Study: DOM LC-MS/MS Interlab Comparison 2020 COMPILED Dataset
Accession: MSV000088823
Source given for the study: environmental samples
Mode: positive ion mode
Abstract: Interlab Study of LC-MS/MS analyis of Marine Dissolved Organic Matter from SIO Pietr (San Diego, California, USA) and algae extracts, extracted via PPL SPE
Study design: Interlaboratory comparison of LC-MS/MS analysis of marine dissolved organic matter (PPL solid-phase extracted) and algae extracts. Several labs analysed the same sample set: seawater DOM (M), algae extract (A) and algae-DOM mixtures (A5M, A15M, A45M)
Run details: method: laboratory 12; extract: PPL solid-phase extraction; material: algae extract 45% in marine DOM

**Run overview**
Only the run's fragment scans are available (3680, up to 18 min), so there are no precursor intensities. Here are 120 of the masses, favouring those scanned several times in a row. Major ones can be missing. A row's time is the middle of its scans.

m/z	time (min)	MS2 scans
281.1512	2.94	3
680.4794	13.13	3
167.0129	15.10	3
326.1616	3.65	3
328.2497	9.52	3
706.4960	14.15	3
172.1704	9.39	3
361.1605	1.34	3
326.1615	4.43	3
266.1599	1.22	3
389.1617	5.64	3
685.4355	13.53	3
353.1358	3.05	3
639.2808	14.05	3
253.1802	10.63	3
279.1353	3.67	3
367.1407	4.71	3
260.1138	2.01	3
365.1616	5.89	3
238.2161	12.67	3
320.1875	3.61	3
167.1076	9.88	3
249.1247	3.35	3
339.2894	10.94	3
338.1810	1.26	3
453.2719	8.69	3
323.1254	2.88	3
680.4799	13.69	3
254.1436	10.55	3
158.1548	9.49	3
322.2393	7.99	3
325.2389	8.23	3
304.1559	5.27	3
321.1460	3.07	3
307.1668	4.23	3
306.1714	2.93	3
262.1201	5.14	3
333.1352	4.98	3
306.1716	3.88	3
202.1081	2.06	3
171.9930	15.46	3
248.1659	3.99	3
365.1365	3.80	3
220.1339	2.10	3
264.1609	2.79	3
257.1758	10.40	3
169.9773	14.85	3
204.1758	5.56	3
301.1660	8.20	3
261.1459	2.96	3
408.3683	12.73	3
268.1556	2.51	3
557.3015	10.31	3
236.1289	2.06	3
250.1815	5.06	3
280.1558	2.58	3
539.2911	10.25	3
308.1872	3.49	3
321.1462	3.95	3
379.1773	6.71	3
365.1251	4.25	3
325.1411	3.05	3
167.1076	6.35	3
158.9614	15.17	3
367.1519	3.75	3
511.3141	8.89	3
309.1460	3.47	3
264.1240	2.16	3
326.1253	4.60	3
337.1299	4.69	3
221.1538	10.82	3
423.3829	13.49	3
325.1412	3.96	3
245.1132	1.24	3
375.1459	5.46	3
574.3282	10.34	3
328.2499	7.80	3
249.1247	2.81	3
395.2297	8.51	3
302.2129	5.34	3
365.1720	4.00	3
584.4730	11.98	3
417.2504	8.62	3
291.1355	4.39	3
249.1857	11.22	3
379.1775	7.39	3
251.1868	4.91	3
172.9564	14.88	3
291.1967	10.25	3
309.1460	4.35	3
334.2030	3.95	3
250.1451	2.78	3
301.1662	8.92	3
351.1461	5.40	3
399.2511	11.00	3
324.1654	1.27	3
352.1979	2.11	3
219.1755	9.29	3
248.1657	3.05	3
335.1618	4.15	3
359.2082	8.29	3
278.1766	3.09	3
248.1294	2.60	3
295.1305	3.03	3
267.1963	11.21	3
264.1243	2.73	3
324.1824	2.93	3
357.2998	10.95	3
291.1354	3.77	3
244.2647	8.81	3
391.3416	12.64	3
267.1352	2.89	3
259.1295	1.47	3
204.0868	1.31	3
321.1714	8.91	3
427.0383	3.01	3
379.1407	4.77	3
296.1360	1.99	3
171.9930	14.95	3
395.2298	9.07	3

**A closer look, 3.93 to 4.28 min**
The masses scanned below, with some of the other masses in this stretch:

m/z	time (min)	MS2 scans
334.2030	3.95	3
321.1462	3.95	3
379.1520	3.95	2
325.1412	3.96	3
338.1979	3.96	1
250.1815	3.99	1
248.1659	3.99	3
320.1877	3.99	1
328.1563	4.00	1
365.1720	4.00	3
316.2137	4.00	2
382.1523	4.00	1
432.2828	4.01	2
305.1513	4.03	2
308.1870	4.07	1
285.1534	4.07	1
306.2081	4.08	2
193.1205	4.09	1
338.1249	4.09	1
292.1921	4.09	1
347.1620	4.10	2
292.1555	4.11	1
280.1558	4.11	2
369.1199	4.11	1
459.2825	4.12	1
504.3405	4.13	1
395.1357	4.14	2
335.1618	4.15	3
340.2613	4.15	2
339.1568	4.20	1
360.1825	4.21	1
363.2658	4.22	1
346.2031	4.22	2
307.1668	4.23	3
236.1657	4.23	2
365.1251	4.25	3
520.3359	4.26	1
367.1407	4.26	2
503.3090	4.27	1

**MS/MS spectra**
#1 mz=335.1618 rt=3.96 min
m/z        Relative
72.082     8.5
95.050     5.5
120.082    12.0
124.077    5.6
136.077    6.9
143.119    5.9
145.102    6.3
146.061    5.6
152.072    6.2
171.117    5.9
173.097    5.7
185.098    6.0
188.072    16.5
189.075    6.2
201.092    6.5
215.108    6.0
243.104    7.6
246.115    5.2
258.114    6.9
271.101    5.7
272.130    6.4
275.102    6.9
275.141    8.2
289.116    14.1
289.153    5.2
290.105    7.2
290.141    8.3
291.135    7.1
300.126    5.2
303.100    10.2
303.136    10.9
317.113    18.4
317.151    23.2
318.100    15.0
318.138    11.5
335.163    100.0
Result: Tentative composition C17H23N2O5+. Estimated probability 0.81.
Assigned peaks: 72.082 C4H10N+ | 95.050 C6H7O+ | 120.082 C8H10N+ | 124.077 C7H10NO+ | 136.077 C8H10NO+ | 143.119 C7H15N2O+ | 145.102 C11H13+ | 146.061 C9H8NO+ | 152.072 C8H10NO2+ | 171.117 C13H15+ | 173.097 C12H13O+ | 185.098 C13H13O+ | 188.072 C11H10NO2+ | 201.092 C13H13O2+ | 215.108 C14H15O2+ | 243.104 C15H15O3+ | 246.115 C14H16NO3+ | 258.114 C15H16NO3+ | 272.130 C16H18NO3+ | 275.141 C15H19N2O3+ | 290.105 C15H16NO5+ | 290.141 C16H20NO4+ | 291.135 C15H19N2O4+ | 300.126 C17H18NO4+ | 303.136 C16H19N2O4+ | 317.151 C17H21N2O4+ | 335.163 C17H23N2O5+ precursor

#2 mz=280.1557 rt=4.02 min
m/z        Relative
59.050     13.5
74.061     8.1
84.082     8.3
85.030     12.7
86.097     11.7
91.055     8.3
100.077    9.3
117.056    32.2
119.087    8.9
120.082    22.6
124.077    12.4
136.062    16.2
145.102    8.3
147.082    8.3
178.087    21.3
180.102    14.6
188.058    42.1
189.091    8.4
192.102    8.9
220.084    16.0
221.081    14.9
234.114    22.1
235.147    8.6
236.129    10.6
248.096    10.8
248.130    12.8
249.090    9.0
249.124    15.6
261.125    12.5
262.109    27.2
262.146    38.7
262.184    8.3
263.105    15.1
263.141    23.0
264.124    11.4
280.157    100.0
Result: Composition C15H22NO4+; not identified further. Estimated probability 0.91.
Assigned peaks: 59.050 C3H7O+ | 74.061 C3H8NO+ | 84.082 C5H10N+ | 85.030 C4H5O2+ | 86.097 C5H12N+ | 91.055 C7H7+ | 100.077 C5H10NO+ | 117.056 C5H9O3+ | 119.087 C9H11+ | 120.082 C8H10N+ | 124.077 C7H10NO+ | 145.102 C11H13+ | 147.082 C10H11O+ | 178.087 C10H12NO2+ | 180.102 C10H14NO2+ | 192.102 C11H14NO2+ | 221.081 C12H13O4+ | 234.114 C13H16NO3+ | 236.129 C13H18NO3+ | 248.130 C14H18NO3+ | 262.146 C15H20NO3+ | 264.124 C14H18NO4+ | 280.157 C15H22NO4+ precursor

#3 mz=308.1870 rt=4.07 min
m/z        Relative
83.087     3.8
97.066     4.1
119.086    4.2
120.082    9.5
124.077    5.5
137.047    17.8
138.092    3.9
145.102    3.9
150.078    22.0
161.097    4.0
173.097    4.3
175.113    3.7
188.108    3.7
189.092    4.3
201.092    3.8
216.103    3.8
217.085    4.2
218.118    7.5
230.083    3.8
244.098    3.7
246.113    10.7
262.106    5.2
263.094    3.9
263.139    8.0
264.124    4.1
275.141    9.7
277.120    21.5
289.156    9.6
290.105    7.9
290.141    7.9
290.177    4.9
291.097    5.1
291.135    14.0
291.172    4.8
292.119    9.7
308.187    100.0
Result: Tentative composition C17H26NO4+. A better scan would help confirm this.

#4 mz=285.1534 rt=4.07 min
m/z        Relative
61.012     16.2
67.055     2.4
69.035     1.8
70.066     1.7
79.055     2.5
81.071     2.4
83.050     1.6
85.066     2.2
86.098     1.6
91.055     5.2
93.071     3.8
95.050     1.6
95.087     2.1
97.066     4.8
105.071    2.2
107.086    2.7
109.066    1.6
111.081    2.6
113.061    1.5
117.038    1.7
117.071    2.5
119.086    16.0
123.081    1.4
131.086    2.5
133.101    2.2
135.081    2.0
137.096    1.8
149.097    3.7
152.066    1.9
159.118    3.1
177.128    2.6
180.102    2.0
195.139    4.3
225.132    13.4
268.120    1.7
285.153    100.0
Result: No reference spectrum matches. No formula scored well. Losses from the precursor: C2H4O2 to 225.132. Small ions: 119.086 C9H11+, 113.061 C6H9O2+, 111.081 C7H11O+, 109.066 C7H9O+, 107.086 C8H11+, 105.071 C8H9+, 97.066 C6H9O+, 95.087 C7H11+, 95.050 C6H7O+, 93.071 C7H9+, 91.055 C7H7+, 86.098 C5H12N+, 85.066 C5H9O+, 83.050 C5H7O+, 81.071 C6H9+, 79.055 C6H7+, 70.066 C4H8N+, 69.035 C4H5O+, 67.055 C5H7+.

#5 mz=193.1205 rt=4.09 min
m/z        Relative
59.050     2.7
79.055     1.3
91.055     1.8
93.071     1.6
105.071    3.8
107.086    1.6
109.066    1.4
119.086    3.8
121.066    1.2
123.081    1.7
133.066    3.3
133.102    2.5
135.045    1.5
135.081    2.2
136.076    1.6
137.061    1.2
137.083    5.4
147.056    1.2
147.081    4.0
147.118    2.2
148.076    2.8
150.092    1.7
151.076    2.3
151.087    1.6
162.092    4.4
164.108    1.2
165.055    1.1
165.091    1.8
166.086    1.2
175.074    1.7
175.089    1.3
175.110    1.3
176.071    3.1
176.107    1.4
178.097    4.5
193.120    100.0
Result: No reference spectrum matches. No formula scored well. Losses from the precursor: H2O to 175.110. Small ions: 119.086 C9H11+, 59.050 C3H7O+.

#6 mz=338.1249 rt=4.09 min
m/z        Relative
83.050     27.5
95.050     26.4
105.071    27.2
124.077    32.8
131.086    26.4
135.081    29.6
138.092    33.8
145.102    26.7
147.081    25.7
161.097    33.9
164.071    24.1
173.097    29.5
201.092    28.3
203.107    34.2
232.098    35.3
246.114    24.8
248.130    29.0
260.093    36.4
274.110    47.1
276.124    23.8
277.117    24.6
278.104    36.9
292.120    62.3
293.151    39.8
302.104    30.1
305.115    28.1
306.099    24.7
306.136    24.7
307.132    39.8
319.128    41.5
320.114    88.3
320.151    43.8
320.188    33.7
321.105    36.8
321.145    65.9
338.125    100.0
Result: C16H20NO7+; most likely C16H19NO7 as [M+H]+. No structure assigned. Estimated probability 0.83.
Assigned peaks: 83.050 C5H7O+ | 95.050 C6H7O+ | 105.071 C8H9+ | 124.077 C7H10NO+ | 131.086 C10H11+ | 138.092 C8H12NO+ | 145.102 C11H13+ | 147.081 C10H11O+ | 161.097 C11H13O+ | 164.071 C9H10NO2+ | 173.097 C12H13O+ | 201.092 C13H13O2+ | 232.098 C13H14NO3+ | 246.114 C14H16NO3+ | 248.130 C14H18NO3+ | 260.093 C14H14NO4+ | 274.110 C15H16NO4+ | 276.124 C15H18NO4+ | 278.104 C14H16NO5+ | 292.120 C15H18NO5+ | 302.104 C16H16NO5+ | 306.099 C15H16NO6+ | 320.114 C16H18NO6+ | 338.125 C16H20NO7+ precursor

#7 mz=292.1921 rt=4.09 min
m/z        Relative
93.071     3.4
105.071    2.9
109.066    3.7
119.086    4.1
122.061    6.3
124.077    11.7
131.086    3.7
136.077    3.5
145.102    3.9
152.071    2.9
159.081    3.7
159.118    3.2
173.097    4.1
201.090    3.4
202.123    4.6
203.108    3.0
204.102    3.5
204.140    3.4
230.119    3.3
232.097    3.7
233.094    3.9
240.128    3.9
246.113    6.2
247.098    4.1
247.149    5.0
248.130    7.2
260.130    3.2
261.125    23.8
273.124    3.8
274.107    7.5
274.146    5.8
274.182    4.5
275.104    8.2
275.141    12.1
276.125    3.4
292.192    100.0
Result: Tentative composition C17H26NO3+. This ion alone may not settle the call.

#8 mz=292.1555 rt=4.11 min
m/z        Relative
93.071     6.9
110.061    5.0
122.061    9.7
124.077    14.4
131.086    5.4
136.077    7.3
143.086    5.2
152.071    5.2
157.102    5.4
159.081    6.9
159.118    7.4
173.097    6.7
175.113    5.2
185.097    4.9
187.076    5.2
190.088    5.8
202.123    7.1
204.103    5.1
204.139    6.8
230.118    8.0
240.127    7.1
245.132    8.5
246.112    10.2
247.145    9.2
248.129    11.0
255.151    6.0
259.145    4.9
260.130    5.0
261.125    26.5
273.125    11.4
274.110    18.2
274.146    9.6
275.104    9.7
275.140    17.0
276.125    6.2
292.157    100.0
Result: Tentative composition C16H22NO4+. Estimated probability 0.75.
Assigned peaks: 93.071 C7H9+ | 110.061 C6H8NO+ | 122.061 C7H8NO+ | 124.077 C7H10NO+ | 131.086 C10H11+ | 136.077 C8H10NO+ | 143.086 C11H11+ | 152.071 C8H10NO2+ | 157.102 C12H13+ | 159.081 C11H11O+ | 159.118 C12H15+ | 173.097 C12H13O+ | 175.113 C12H15O+ | 185.097 C13H13O+ | 187.076 C12H11O2+ | 190.088 C11H12NO2+ | 202.123 C13H16NO+ | 204.103 C12H14NO2+ | 204.139 C13H18NO+ | 230.118 C14H16NO2+ | 248.129 C14H18NO3+ | 260.130 C15H18NO3+ | 274.146 C16H20NO3+ | 276.125 C15H18NO4+ | 292.157 C16H22NO4+ precursor

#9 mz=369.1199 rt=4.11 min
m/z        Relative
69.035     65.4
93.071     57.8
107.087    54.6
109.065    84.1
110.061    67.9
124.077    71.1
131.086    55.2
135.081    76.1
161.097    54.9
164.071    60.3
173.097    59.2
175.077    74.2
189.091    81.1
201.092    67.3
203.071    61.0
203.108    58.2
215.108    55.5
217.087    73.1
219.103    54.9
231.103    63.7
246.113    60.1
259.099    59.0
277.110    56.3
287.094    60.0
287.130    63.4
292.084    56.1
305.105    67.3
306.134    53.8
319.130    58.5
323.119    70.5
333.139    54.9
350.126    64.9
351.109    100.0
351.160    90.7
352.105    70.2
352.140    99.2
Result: C17H21O9+; most likely C17H20O9 as [M+H]+. No structure assigned. Estimated probability 0.86.
Assigned peaks: 69.035 C4H5O+ | 93.071 C7H9+ | 107.087 C8H11+ | 109.065 C7H9O+ | 131.086 C10H11+ | 161.097 C11H13O+ | 173.097 C12H13O+ | 175.077 C11H11O2+ | 189.091 C12H13O2+ | 201.092 C13H13O2+ | 203.071 C12H11O3+ | 203.108 C13H15O2+ | 215.108 C14H15O2+ | 217.087 C13H13O3+ | 219.103 C13H15O3+ | 231.103 C14H15O3+ | 259.099 C15H15O4+ | 277.110 C15H17O5+ | 287.094 C16H15O5+ | 305.105 C16H17O6+ | 351.109 C17H19O8+

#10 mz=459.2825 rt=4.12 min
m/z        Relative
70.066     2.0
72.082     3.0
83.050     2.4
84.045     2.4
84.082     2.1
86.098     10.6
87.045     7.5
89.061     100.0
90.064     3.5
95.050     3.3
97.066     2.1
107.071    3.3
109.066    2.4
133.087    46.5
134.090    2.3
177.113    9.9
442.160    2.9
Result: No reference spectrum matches. No formula scored well. Small ions: 89.061 C4H9O2+, 87.045 C4H7O2+, 86.098 C5H12N+.

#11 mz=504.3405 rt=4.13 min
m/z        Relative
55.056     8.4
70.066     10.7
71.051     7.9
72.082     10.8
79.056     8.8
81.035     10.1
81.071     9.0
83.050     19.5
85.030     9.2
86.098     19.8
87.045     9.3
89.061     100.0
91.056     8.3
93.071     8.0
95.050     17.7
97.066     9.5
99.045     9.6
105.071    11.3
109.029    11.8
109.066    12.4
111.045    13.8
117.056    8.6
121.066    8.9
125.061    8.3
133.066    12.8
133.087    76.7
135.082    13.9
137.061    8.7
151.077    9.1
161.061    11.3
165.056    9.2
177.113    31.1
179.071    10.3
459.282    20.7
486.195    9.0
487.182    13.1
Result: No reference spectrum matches. Tentative formulas, best first: C26H50NO6S+, score 0.13. Losses from the precursor: C2H7N to 459.282. Small ions: 125.061 C7H9O2+, 121.066 C8H9O+, 117.056 C5H9O3+, 109.066 C7H9O+, 109.029 C6H5O2+, 105.071 C8H9+, 99.045 C5H7O2+, 97.066 C6H9O+, 95.050 C6H7O+, 93.071 C7H9+, 91.056 C7H7+, 89.061 C4H9O2+, 87.045 C4H7O2+, 86.098 C5H12N+, 85.030 C4H5O2+, 83.050 C5H7O+, 81.035 C5H5O+, 79.056 C6H7+, 72.082 C4H10N+, 71.051 C4H7O+, 70.066 C4H8N+.

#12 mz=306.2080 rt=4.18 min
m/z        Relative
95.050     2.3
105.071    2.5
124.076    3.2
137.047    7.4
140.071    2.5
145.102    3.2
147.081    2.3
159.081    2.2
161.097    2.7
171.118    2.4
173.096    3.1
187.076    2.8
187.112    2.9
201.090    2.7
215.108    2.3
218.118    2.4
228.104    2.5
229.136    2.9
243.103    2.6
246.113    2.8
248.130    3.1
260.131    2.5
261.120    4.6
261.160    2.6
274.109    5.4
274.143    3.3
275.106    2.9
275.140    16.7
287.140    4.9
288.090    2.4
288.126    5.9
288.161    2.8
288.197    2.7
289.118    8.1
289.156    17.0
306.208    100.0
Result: Tentative composition C18H28NO3+. A better scan would help confirm this.

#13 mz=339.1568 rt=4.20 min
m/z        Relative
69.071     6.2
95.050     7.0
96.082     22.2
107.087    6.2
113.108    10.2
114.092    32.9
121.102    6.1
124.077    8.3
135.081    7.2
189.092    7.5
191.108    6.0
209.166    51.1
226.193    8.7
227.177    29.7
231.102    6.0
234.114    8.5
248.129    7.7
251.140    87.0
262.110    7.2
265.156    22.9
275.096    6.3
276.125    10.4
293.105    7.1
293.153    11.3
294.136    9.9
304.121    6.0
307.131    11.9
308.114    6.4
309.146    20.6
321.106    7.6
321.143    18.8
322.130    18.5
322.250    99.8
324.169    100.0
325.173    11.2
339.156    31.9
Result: Composition C16H23N2O6+; not identified further. Estimated probability 0.96. Class: Carboxylic acids and derivatives. A better scan would help confirm this.
Assigned peaks: 69.071 C5H9+ | 95.050 C6H7O+ | 96.082 C6H10N+ | 107.087 C8H11+ | 113.108 C6H13N2+ | 114.092 C6H12NO+ | 124.077 C7H10NO+ | 189.092 C12H13O2+ | 191.108 C12H15O2+ | 209.166 C12H21N2O+ | 231.102 C14H15O3+ | 234.114 C13H16NO3+ | 248.129 C14H18NO3+ | 251.140 C13H19N2O3+ | 262.110 C14H16NO4+ | 265.156 C14H21N2O3+ | 276.125 C15H18NO4+ | 293.105 C15H17O6+ | 293.153 C15H21N2O4+ | 294.136 C15H20NO5+ | 304.121 C16H18NO5+ | 307.131 C15H19N2O5+ | 308.114 C15H18NO6+ | 309.146 C15H21N2O5+ | 322.130 C16H20NO6+ | 339.156 C16H23N2O6+ precursor

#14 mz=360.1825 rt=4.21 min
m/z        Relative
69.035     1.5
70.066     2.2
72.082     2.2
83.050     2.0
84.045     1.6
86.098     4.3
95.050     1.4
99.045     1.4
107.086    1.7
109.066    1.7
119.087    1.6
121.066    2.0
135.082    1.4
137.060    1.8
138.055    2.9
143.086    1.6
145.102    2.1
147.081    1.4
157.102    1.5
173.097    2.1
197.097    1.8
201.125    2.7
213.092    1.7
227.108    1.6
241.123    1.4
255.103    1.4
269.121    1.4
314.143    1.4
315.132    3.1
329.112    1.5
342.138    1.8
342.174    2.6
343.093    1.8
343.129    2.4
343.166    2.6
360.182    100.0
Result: Tentative composition C20H26NO5+. Estimated probability 0.72.
Assigned peaks: 69.035 C4H5O+ | 70.066 C4H8N+ | 72.082 C4H10N+ | 83.050 C5H7O+ | 84.045 C4H6NO+ | 86.098 C5H12N+ | 95.050 C6H7O+ | 99.045 C5H7O2+ | 107.086 C8H11+ | 109.066 C7H9O+ | 119.087 C9H11+ | 121.066 C8H9O+ | 137.060 C8H9O2+ | 138.055 C7H8NO2+ | 143.086 C11H11+ | 145.102 C11H13+ | 147.081 C10H11O+ | 157.102 C12H13+ | 173.097 C12H13O+ | 197.097 C14H13O+ | 213.092 C14H13O2+ | 227.108 C15H15O2+ | 241.123 C16H17O2+ | 255.103 C16H15O3+ | 269.121 C20H15N+• | 360.182 C20H26NO5+ precursor

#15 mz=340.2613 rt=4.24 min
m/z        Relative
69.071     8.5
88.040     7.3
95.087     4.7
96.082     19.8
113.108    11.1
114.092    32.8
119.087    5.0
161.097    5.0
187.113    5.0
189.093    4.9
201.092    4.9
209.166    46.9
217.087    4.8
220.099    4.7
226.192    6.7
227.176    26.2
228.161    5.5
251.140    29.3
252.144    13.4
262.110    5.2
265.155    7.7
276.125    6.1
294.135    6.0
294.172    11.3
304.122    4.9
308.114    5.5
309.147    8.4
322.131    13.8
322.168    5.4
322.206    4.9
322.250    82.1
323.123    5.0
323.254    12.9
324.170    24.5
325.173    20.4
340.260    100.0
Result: C18H34N3O3+; most likely C18H33N3O3 as [M+H]+. No structure assigned. Estimated probability 0.72.
Assigned peaks: 69.071 C5H9+ | 88.040 C3H6NO2+ | 95.087 C7H11+ | 96.082 C6H10N+ | 113.108 C6H13N2+ | 114.092 C6H12NO+ | 119.087 C9H11+ | 161.097 C11H13O+ | 187.113 C13H15O+ | 209.166 C12H21N2O+ | 226.192 C12H24N3O+ | 227.176 C12H23N2O2+ | 228.161 C12H22NO3+ | 322.250 C18H32N3O2+ | 340.260 C18H34N3O3+ precursor
Chance of each structure for C18H33N3O3 [M+H]+: 15% O=C1CCCCCNC(=O)CCCCCNC(=O)CCCCCN1 | 85% none of these

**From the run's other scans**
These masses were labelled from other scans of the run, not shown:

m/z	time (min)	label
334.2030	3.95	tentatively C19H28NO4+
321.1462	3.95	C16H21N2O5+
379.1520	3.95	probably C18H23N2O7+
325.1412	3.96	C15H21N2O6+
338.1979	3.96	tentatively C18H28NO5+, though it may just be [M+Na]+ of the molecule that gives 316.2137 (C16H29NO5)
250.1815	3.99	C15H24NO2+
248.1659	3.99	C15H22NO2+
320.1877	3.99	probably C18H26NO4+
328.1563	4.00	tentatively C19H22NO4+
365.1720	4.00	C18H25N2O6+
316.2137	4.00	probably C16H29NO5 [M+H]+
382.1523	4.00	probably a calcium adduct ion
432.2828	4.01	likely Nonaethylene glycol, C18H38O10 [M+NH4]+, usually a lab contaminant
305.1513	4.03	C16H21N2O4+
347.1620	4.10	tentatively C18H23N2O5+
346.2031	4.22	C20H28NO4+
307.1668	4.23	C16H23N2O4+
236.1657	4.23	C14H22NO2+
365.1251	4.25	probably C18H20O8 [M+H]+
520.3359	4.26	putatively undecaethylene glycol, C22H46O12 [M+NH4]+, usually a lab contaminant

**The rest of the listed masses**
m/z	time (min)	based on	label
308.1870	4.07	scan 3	tentatively C17H26NO4+
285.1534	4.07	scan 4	not assigned
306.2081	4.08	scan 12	tentatively C18H28NO3+
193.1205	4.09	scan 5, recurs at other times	not assigned (perhaps background, or a peak's tail)
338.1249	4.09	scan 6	probably C16H19NO7 [M+H]+
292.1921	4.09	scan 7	tentatively C17H26NO3+
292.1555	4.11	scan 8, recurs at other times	tentatively C16H22NO4+ (perhaps background, or a peak's tail)
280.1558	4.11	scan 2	C15H22NO4+
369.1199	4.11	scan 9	probably C17H20O9 [M+H]+
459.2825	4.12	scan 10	not assigned
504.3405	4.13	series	likely an ethoxylated polymer, one of a series 44.026 Da apart in neutral mass
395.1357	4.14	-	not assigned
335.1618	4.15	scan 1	tentatively C17H23N2O5+
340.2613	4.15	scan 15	probably C18H33N3O3 [M+H]+
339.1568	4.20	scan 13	probably C16H23N2O6+
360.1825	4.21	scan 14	tentatively C20H26NO5+
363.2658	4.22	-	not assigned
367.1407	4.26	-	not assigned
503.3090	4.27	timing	probably [M+H]+ of the molecule that gives 520.3359 (putatively undecaethylene glycol), usually a lab contaminant

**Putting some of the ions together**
- At 4.26 min, 2 masses probably come from one molecule, putatively undecaethylene glycol (C22H46O12), usually a lab contaminant: 520.3359 [M+NH4]+ and 503.3090 [M+H]+.